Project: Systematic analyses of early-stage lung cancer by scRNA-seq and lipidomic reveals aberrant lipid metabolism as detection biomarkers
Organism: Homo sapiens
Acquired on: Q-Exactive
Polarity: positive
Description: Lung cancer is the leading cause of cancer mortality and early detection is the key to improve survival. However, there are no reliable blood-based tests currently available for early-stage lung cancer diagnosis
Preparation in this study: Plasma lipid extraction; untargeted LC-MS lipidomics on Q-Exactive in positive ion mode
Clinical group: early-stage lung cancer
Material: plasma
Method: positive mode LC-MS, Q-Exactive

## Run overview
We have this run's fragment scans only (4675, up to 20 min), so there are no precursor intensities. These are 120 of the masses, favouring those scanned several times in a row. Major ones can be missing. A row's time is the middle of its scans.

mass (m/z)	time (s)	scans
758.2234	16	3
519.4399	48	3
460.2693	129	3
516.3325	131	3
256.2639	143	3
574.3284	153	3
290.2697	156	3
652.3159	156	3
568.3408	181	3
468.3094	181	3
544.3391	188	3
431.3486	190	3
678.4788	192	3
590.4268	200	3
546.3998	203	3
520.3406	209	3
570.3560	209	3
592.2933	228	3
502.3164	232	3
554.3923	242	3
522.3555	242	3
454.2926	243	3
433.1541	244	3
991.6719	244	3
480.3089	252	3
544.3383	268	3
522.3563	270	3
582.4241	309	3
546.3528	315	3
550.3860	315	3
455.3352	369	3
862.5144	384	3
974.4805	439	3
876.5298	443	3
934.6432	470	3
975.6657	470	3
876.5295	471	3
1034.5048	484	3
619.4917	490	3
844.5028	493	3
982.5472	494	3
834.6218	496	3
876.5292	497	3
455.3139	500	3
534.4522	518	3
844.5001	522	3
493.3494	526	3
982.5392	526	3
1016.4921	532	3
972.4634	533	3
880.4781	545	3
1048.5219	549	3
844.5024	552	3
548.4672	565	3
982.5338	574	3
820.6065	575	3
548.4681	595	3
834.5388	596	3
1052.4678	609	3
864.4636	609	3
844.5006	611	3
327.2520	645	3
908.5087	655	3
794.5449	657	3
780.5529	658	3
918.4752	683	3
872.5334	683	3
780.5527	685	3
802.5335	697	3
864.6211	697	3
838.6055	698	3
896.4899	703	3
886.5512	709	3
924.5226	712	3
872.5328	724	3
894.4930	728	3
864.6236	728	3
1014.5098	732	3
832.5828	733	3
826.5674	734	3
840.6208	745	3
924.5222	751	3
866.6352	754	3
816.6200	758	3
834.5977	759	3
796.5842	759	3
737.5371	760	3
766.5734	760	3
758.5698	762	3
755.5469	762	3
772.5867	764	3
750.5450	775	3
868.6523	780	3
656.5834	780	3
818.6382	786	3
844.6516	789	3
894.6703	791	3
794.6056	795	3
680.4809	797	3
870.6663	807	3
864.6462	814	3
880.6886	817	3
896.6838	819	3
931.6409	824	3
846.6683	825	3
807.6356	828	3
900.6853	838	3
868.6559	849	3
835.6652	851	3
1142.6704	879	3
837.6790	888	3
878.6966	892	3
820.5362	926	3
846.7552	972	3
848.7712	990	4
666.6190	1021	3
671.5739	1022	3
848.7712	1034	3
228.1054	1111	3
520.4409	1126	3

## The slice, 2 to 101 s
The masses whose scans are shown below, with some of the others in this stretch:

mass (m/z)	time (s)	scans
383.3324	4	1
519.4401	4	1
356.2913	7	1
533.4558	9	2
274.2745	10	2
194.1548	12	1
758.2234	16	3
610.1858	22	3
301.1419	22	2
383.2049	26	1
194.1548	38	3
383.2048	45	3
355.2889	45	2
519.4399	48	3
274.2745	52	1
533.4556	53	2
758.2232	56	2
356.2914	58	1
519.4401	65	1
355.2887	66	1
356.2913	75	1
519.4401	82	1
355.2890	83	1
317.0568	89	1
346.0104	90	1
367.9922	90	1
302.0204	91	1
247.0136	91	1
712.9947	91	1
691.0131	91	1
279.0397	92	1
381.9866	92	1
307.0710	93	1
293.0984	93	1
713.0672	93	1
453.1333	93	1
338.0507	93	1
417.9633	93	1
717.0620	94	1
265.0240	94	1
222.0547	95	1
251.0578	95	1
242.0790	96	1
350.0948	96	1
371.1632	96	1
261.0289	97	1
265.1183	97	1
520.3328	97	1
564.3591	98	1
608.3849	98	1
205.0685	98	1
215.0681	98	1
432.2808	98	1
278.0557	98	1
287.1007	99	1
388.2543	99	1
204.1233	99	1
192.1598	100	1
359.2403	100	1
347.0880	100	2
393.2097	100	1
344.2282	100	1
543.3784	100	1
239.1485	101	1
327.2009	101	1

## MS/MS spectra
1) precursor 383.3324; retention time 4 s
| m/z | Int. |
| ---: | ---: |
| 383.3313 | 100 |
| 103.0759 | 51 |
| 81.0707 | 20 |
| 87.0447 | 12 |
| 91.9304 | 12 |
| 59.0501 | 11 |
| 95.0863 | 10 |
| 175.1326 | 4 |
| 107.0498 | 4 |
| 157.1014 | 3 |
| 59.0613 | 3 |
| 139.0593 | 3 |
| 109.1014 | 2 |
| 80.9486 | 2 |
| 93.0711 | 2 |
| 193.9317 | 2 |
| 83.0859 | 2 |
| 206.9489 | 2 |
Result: Low-mass fragments fit 95.0863 C7H11+, 87.0447 C4H7O2+, 81.0707 C6H9+, 59.0613 C2H7N2+, 59.0501 C3H7O+.

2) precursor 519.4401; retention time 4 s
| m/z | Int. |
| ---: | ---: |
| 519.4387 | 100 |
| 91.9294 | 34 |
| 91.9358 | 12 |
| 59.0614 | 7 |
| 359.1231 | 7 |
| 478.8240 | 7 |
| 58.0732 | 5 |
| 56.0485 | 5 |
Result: Ion formula C31H60NaO4+; adduct and structure open. This ion alone may not settle the call.

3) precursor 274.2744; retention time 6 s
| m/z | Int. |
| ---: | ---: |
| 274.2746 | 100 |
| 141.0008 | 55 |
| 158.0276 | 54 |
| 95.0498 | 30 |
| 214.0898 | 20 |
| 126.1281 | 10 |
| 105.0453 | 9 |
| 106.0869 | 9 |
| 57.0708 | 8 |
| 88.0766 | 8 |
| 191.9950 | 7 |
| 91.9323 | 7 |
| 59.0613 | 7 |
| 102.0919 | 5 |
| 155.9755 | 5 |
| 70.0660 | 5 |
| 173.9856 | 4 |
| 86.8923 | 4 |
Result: Ion formula C16H36NO2+; adduct and structure open.

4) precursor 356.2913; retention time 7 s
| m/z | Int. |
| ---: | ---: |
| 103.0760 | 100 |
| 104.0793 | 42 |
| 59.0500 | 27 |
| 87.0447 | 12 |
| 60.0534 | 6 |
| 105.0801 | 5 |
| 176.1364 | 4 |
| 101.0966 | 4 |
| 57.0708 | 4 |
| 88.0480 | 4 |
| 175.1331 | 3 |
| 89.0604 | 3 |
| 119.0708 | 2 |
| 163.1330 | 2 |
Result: Low-mass fragments fit 87.0447 C4H7O2+, 59.0500 C3H7O+.

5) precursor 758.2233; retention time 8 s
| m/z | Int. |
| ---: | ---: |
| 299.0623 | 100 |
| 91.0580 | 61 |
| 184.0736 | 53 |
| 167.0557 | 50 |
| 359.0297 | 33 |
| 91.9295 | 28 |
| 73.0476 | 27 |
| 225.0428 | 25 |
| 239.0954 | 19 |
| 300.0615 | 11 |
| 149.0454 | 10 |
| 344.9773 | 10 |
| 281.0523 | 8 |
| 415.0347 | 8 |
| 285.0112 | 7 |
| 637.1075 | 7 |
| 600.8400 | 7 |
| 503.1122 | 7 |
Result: Reads as siloxane background ion.

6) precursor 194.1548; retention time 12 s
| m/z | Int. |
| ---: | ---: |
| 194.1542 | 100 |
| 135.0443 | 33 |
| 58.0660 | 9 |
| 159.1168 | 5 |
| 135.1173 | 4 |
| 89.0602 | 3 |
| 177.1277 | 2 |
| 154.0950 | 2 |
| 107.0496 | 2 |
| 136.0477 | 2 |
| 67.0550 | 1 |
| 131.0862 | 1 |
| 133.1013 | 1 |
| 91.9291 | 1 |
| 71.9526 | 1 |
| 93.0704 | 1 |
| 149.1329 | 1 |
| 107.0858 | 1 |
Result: Likely formula C12H19NO ([M+H]+, ion C12H20NO+).

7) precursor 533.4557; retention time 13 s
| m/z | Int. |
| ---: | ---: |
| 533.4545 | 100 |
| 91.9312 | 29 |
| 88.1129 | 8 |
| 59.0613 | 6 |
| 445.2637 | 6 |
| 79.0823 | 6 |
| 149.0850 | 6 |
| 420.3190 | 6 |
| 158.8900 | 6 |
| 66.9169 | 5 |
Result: Ion formula C32H62NaO4+; adduct and structure open. This ion alone may not settle the call.

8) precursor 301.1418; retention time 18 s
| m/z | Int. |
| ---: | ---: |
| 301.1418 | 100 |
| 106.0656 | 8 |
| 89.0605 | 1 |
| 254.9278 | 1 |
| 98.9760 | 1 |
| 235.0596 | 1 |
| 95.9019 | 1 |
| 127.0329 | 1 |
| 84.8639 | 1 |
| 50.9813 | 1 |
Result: Low-mass fragments fit 106.0656 C7H8N+, 89.0605 C4H9O2+. Often a marker: 89.0605 (polyethylene glycol unit); isomers are possible.

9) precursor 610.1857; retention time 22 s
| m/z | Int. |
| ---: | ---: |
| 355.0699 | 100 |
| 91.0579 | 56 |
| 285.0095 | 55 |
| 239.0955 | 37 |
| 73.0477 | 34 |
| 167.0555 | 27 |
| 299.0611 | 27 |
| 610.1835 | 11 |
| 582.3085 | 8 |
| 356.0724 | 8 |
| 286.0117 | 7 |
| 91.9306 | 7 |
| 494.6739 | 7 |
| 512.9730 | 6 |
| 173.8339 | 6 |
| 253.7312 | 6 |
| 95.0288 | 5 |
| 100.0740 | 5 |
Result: Reads as siloxane background ion.

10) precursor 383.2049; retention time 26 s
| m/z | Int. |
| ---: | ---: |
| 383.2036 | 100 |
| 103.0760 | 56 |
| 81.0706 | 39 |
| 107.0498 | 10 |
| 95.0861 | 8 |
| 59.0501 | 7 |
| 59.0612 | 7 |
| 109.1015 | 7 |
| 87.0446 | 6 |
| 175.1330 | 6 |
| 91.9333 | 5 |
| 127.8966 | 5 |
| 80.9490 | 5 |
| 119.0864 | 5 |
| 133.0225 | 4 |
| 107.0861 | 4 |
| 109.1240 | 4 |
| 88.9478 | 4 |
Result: Ion formula probably C16H27N6O5+. The call may need more than this one scan.
Annotated peaks:
  383.2036: C16H27N6O5+ (precursor)
  175.1330: C9H19O3+
  119.0864: C9H11+
  109.1015: C8H13+
  107.0861: C8H11+
  107.0498: C7H7O+
  103.0760: C5H11O2+
  95.0861: C7H11+
  87.0446: C4H7O2+
  81.0706: C6H9+
  59.0612: C2H7N2+
  59.0501: C3H7O+
Chance of each structure for C16H26N6O5 [M+H]+:
  PyroGlu-Pro-Arg, NC(N)=NCCCC(NC(=O)C1CCCN1C(=O)C1CCC(=O)N1)C(=O)O 0.26
  none of these 0.74

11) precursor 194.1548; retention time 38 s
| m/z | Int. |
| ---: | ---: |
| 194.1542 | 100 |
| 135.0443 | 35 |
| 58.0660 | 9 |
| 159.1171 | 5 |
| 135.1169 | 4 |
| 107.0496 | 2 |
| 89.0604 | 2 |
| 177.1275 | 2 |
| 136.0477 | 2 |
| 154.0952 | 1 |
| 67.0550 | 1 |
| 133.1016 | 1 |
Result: Likely formula C12H19NO ([M+H]+, ion C12H20NO+).

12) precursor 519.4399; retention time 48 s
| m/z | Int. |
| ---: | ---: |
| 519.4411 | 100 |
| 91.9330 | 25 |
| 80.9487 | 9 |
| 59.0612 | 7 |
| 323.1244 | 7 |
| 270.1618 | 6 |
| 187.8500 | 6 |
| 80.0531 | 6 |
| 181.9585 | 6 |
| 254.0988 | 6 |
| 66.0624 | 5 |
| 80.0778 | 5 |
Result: Ion formula C31H60NaO4+; adduct and structure open. This ion alone may not settle the call.

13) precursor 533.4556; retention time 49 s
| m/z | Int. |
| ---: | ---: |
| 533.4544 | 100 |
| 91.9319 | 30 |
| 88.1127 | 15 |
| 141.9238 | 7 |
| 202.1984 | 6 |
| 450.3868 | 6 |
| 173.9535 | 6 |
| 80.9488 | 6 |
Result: Ion formula C32H62NaO4+; adduct and structure open. This ion alone may not settle the call.

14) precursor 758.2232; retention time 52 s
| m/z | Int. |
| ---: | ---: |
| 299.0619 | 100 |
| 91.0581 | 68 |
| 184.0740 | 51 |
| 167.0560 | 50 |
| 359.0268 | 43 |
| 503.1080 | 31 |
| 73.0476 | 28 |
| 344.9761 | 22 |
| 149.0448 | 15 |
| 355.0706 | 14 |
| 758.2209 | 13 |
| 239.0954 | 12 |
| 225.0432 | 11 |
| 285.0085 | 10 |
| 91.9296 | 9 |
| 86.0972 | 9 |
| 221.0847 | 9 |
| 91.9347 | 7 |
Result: Reads as siloxane background ion.

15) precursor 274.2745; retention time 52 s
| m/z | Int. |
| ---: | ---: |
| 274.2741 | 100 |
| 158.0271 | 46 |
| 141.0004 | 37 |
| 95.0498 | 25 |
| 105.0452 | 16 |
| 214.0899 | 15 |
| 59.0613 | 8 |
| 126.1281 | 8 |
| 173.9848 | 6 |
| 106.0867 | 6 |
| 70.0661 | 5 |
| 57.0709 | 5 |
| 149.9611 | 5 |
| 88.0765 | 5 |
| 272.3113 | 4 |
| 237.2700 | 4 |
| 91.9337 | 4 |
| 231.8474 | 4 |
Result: Ion formula C16H36NO2+; adduct and structure open.

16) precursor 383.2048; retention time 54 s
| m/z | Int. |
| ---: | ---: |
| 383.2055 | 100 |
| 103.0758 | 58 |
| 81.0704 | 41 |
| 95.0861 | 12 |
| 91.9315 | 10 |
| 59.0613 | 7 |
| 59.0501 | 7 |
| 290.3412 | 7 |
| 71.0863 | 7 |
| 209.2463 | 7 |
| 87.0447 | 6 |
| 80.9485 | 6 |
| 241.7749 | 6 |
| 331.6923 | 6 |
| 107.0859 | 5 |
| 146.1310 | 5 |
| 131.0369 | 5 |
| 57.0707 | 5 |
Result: [M+Na]+ of C18H32O7; best candidate, uncertain: Tributyl citrate, CCCCOC(=O)CC(O)(CC(=O)OCCCC)C(=O)OCCCC. The call may need more than this one scan.
Annotated peaks:
  383.2055: C18H32NaO7+ (precursor)
  107.0859: C8H11+
  103.0758: C5H11O2+
  95.0861: C7H11+
  87.0447: C4H7O2+
  81.0704: C6H9+
  71.0863: C5H11+
  59.0501: C3H7O+
  57.0707: C4H9+
Chance of each structure for C18H32O7 [M+Na]+:
  Tributyl citrate, CCCCOC(=O)CC(O)(CC(=O)OCCCC)C(=O)OCCCC 0.50
  none of these 0.50

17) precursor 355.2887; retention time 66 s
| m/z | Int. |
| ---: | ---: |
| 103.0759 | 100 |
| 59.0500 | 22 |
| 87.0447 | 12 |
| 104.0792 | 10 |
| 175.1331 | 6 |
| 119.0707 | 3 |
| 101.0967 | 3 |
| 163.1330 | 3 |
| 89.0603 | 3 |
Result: Likely formula C17H36O6 ([M+NH4]+, ion C17H40NO6+). What was isolated is the M+1 isotope of that ion.

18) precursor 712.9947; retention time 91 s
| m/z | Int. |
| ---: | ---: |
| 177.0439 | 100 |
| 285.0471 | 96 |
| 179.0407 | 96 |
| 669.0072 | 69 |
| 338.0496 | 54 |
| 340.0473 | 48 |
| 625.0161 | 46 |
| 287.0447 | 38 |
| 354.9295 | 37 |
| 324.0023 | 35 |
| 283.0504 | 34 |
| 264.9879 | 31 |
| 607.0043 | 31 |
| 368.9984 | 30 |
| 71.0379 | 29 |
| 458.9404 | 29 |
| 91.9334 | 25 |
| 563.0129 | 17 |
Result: Precursor loses CO2 to 669.0072.

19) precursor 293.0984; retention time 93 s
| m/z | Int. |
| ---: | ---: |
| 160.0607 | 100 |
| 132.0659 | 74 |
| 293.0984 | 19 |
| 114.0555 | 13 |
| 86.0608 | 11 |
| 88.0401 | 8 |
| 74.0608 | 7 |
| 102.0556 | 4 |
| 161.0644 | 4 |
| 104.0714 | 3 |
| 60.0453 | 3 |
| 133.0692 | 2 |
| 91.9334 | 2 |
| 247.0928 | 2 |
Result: [M+H]+, C10H16N2O8, O=C(O)CN(CCN(CC(=O)O)CC(=O)O)CC(=O)O, EDTA [level 2] Isomers are not excluded.
Annotated peaks:
  293.0984: C10H17N2O8+ (precursor)
  247.0928: C9H15N2O6+
  160.0607: C6H10NO4+ from *CCN(CC(=O)O)CC(=O)O
  132.0659: C5H10NO3+
  114.0555: C5H8NO2+
  104.0714: C4H10NO2+
  102.0556: C4H8NO2+
  88.0401: C3H6NO2+
  86.0608: C4H8NO+
  74.0608: C3H8NO+
  60.0453: C2H6NO+

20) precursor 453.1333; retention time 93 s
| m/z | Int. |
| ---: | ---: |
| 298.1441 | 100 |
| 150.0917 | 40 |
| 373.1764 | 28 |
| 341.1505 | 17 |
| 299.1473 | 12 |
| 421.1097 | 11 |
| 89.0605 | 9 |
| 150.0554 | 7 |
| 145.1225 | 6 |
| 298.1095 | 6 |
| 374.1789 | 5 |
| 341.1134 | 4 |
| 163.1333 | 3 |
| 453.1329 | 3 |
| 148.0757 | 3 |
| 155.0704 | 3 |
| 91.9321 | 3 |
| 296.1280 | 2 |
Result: Precursor loses CH4O to 421.1097, SO3 to 373.1764. Low-mass fragments fit 89.0605 C4H9O2+. Ranked ion formulas (unconfirmed): C20H25N2O8S+ 0.16.

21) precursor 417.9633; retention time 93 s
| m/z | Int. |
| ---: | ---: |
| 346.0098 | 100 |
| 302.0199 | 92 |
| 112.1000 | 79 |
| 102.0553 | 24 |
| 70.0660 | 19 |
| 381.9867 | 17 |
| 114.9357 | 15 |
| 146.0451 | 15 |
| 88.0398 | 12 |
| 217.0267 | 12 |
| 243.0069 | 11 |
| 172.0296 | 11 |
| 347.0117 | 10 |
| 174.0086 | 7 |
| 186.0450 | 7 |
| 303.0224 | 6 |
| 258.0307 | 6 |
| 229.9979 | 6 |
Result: Precursor loses HCl to 381.9867. Low-mass fragments fit 102.0553 C4H8NO2+, 88.0398 C3H6NO2+, 70.0660 C4H8N+. Often a marker: 70.0660 (proline immonium); isomers are possible.

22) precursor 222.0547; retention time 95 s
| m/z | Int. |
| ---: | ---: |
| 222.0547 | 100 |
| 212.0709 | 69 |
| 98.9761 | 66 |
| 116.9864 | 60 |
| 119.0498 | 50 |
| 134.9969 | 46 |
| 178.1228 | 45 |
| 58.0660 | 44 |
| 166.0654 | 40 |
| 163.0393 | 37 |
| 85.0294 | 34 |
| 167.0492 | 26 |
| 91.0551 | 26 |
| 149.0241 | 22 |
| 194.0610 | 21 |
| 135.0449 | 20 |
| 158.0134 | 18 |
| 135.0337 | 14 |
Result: Reads as calcium adduct ion (CaC8H12N3O2+).

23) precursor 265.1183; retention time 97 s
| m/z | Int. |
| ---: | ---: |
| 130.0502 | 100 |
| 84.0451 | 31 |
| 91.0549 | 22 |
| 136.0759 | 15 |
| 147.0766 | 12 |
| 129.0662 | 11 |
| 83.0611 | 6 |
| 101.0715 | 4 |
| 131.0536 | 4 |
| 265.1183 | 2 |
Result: Neutral formula C13H16N2O4 ([M+H]+); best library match Phenylacetylglutamine, SMILES NC(=O)CCC(NC(=O)Cc1ccccc1)C(=O)O.
Annotated peaks:
  265.1183: C13H17N2O4+ (precursor)
  147.0766: C5H11N2O3+ from *NC(CCC(N)=O)C(=O)O
  136.0759: C8H10NO+ from *NC(=O)Cc1ccccc1
  130.0502: C5H8NO3+ from *C(CCC(N)=O)C(=O)O
  129.0662: C5H9N2O2+
  101.0715: C4H9N2O+
  91.0549: C7H7+ benzyl/tropylium
  84.0451: C4H6NO+
  83.0611: C4H7N2+

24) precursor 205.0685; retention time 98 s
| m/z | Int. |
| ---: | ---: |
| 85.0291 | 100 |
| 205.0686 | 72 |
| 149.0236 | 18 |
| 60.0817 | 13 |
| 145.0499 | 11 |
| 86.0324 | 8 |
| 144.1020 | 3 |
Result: Mannitol, OCC(O)C(O)C(O)C(O)CO or a close isomer (C6H14O6, [M+Na]+).
Annotated peaks:
  205.0686: C6H14NaO6+ (precursor)
  145.0499: C6H9O4+
  85.0291: C4H5O2+

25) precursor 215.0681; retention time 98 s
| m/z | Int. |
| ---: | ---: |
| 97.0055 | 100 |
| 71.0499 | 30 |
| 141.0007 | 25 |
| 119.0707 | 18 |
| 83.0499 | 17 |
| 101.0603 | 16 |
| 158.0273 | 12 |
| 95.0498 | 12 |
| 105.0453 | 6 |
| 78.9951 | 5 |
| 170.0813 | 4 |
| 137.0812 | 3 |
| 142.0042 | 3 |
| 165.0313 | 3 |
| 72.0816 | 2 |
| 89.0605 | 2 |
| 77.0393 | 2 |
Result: Likely formula C6H15O6P ([M+H]+, ion C6H16O6P+). Likely class: Organic phosphonic acids and derivatives.
Annotated peaks:
  119.0707: C5H11O3+
  101.0603: C5H9O2+
  97.0055: CH6O3P+
  95.0498: C6H7O+
  83.0499: C5H7O+
  71.0499: C4H7O+
Chance of each structure for C6H15O6P [M+H]+:
  CP(=O)(O)OCC(CO)(CO)CO (in silico) 0.19
  CC(O)(CO)C(O)COP(C)(=O)O 0.03
  none of these 0.78

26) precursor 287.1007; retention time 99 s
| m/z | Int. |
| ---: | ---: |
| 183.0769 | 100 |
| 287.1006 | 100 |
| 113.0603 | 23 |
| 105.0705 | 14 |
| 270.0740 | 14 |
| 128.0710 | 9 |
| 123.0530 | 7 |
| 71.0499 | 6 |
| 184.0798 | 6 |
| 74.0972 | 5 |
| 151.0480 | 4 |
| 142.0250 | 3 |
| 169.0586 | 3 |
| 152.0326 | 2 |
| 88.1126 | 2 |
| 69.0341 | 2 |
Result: Comes out with scan 23, and the two masses fit one molecule, C13H16N2O4, as [M+H]+ there and [M+Na]+ here. [M+Na]+ of C13H16N2O4; best candidate, uncertain: Phenylacetylglutamine, NC(=O)CCC(NC(=O)Cc1ccccc1)C(=O)O.
Annotated peaks:
  287.1006: C13H16N2NaO4+ (precursor)
  270.0740: C13H13NNaO4+
  183.0769: C8H11N2O3+
  151.0480: C5H8N2NaO2+
  128.0710: C6H10NO2+
  123.0530: C4H8N2NaO+
  113.0603: C6H9O2+
  105.0705: C8H9+
  74.0972: C4H12N+
  71.0499: C4H7O+
Chance of each structure for C13H16N2O4 [M+Na]+:
  Phenylacetylglutamine, NC(=O)CCC(NC(=O)Cc1ccccc1)C(=O)O 0.60
  none of these 0.40

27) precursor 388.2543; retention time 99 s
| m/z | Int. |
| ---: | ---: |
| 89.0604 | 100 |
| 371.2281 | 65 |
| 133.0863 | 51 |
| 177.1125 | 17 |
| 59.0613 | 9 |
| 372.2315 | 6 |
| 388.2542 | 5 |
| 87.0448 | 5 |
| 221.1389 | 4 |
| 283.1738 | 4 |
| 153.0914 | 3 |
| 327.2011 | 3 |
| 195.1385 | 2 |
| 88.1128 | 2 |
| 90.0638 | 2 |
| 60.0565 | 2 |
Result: C16H34O9, seen as [M+NH4]+; assigned to Octaethylene glycol, OCCOCCOCCOCCOCCOCCOCCOCCO.
Annotated peaks:
  388.2542: C16H38NO9+ (precursor)
  371.2281: C16H35O9+
  177.1125: C8H17O4+ from *CCOCCOCCOCCO
  133.0863: C6H13O3+ from *CCOCCOCCO
  89.0604: C4H9O2+ from *CCOCCO
  87.0448: C4H7O2+
Chance of each structure for C16H34O9 [M+NH4]+:
  Octaethylene glycol, OCCOCCOCCOCCOCCOCCOCCOCCO 0.91
  none of these 0.09

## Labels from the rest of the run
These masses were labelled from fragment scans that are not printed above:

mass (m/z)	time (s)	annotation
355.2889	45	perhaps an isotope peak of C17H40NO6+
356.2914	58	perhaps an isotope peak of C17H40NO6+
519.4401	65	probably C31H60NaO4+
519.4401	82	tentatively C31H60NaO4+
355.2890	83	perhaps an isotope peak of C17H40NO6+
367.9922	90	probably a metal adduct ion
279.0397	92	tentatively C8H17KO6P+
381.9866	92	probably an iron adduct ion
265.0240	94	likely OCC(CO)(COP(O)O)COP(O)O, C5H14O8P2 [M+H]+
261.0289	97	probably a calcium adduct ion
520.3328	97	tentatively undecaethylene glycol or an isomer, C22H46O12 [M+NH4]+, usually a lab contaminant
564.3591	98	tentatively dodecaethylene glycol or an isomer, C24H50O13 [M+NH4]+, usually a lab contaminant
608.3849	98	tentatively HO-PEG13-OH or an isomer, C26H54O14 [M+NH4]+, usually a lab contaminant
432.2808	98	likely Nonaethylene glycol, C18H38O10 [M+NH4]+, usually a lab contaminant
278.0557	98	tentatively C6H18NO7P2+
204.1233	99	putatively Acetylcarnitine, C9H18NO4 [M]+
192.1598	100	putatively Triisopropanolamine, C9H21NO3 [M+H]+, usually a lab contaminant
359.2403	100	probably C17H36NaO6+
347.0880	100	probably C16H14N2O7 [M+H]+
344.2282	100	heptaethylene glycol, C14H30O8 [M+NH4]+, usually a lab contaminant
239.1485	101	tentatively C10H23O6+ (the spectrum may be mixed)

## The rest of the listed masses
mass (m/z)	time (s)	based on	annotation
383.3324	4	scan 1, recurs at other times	no label (perhaps background, or a peak's tail)
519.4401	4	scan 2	probably C31H60NaO4+
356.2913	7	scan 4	no label
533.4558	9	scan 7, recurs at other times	probably C32H62NaO4+ (perhaps background, or a peak's tail)
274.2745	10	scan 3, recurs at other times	probably C16H36NO2+ (perhaps background, or a peak's tail)
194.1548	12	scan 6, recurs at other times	probably C12H19NO [M+H]+ (perhaps background, or a peak's tail)
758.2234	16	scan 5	probably a siloxane background ion
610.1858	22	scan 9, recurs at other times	probably a siloxane background ion (perhaps background, or a peak's tail)
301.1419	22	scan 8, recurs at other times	no label (perhaps background, or a peak's tail)
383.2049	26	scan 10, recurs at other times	tentatively C16H27N6O5+ (perhaps background, or a peak's tail)
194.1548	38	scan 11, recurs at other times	probably C12H19NO [M+H]+ (perhaps background, or a peak's tail)
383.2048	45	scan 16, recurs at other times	tentatively Tributyl citrate, C18H32O7 [M+Na]+, usually a lab contaminant (perhaps background, or a peak's tail)
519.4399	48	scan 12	probably C31H60NaO4+
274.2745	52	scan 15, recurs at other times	probably C16H36NO2+ (perhaps background, or a peak's tail)
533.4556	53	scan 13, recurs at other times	probably C32H62NaO4+ (perhaps background, or a peak's tail)
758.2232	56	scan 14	probably a siloxane background ion
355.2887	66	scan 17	perhaps an isotope peak of C17H40NO6+
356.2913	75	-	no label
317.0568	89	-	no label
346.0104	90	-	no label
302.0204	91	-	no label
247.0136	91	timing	probably [M+H-H2O]+ of the molecule that gives 265.0240 (likely OCC(CO)(COP(O)O)COP(O)O)
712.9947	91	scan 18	no label
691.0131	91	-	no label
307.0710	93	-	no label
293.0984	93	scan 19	putatively EDTA, C10H16N2O8 [M+H]+, usually a lab contaminant
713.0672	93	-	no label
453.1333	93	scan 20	no label
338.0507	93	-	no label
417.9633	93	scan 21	no label
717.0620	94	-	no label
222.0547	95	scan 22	probably a calcium adduct ion
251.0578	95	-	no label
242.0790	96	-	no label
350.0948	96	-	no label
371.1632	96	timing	probably [M+2Na-H]+ of the molecule that gives 344.2282 (heptaethylene glycol), usually a lab contaminant
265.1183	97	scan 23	putatively Phenylacetylglutamine, C13H16N2O4 [M+H]+
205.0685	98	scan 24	Mannitol or an isomer, C6H14O6 [M+Na]+
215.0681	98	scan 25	probably C6H15O6P [M+H]+
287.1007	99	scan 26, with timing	probably [M+Na]+ of the molecule that gives 265.1183 (putatively Phenylacetylglutamine)
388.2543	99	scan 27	Octaethylene glycol, C16H34O9 [M+NH4]+, usually a lab contaminant
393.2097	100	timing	probably [M+Na]+ of the molecule that gives 388.2543 (Octaethylene glycol), usually a lab contaminant
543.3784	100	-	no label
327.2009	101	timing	probably [M+H]+ of the molecule that gives 344.2282 (heptaethylene glycol), usually a lab contaminant

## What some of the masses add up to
- At 94 s, 2 masses probably come from one molecule, likely OCC(CO)(COP(O)O)COP(O)O (C5H14O8P2): 265.0240 [M+H]+ and 247.0136 [M+H-H2O]+.
- At 97 s, 2 masses probably come from one molecule, putatively Phenylacetylglutamine (C13H16N2O4): 265.1183 [M+H]+ and 287.1007 [M+Na]+.
- At 99 s, 2 masses probably come from one molecule, Octaethylene glycol (C16H34O9), usually a lab contaminant: 388.2543 [M+NH4]+ and 393.2097 [M+Na]+.
- At 100 s, 3 masses probably come from one molecule, heptaethylene glycol (C14H30O8), usually a lab contaminant: 344.2282 [M+NH4]+, 327.2009 [M+H]+ and 371.1632 [M+2Na-H]+.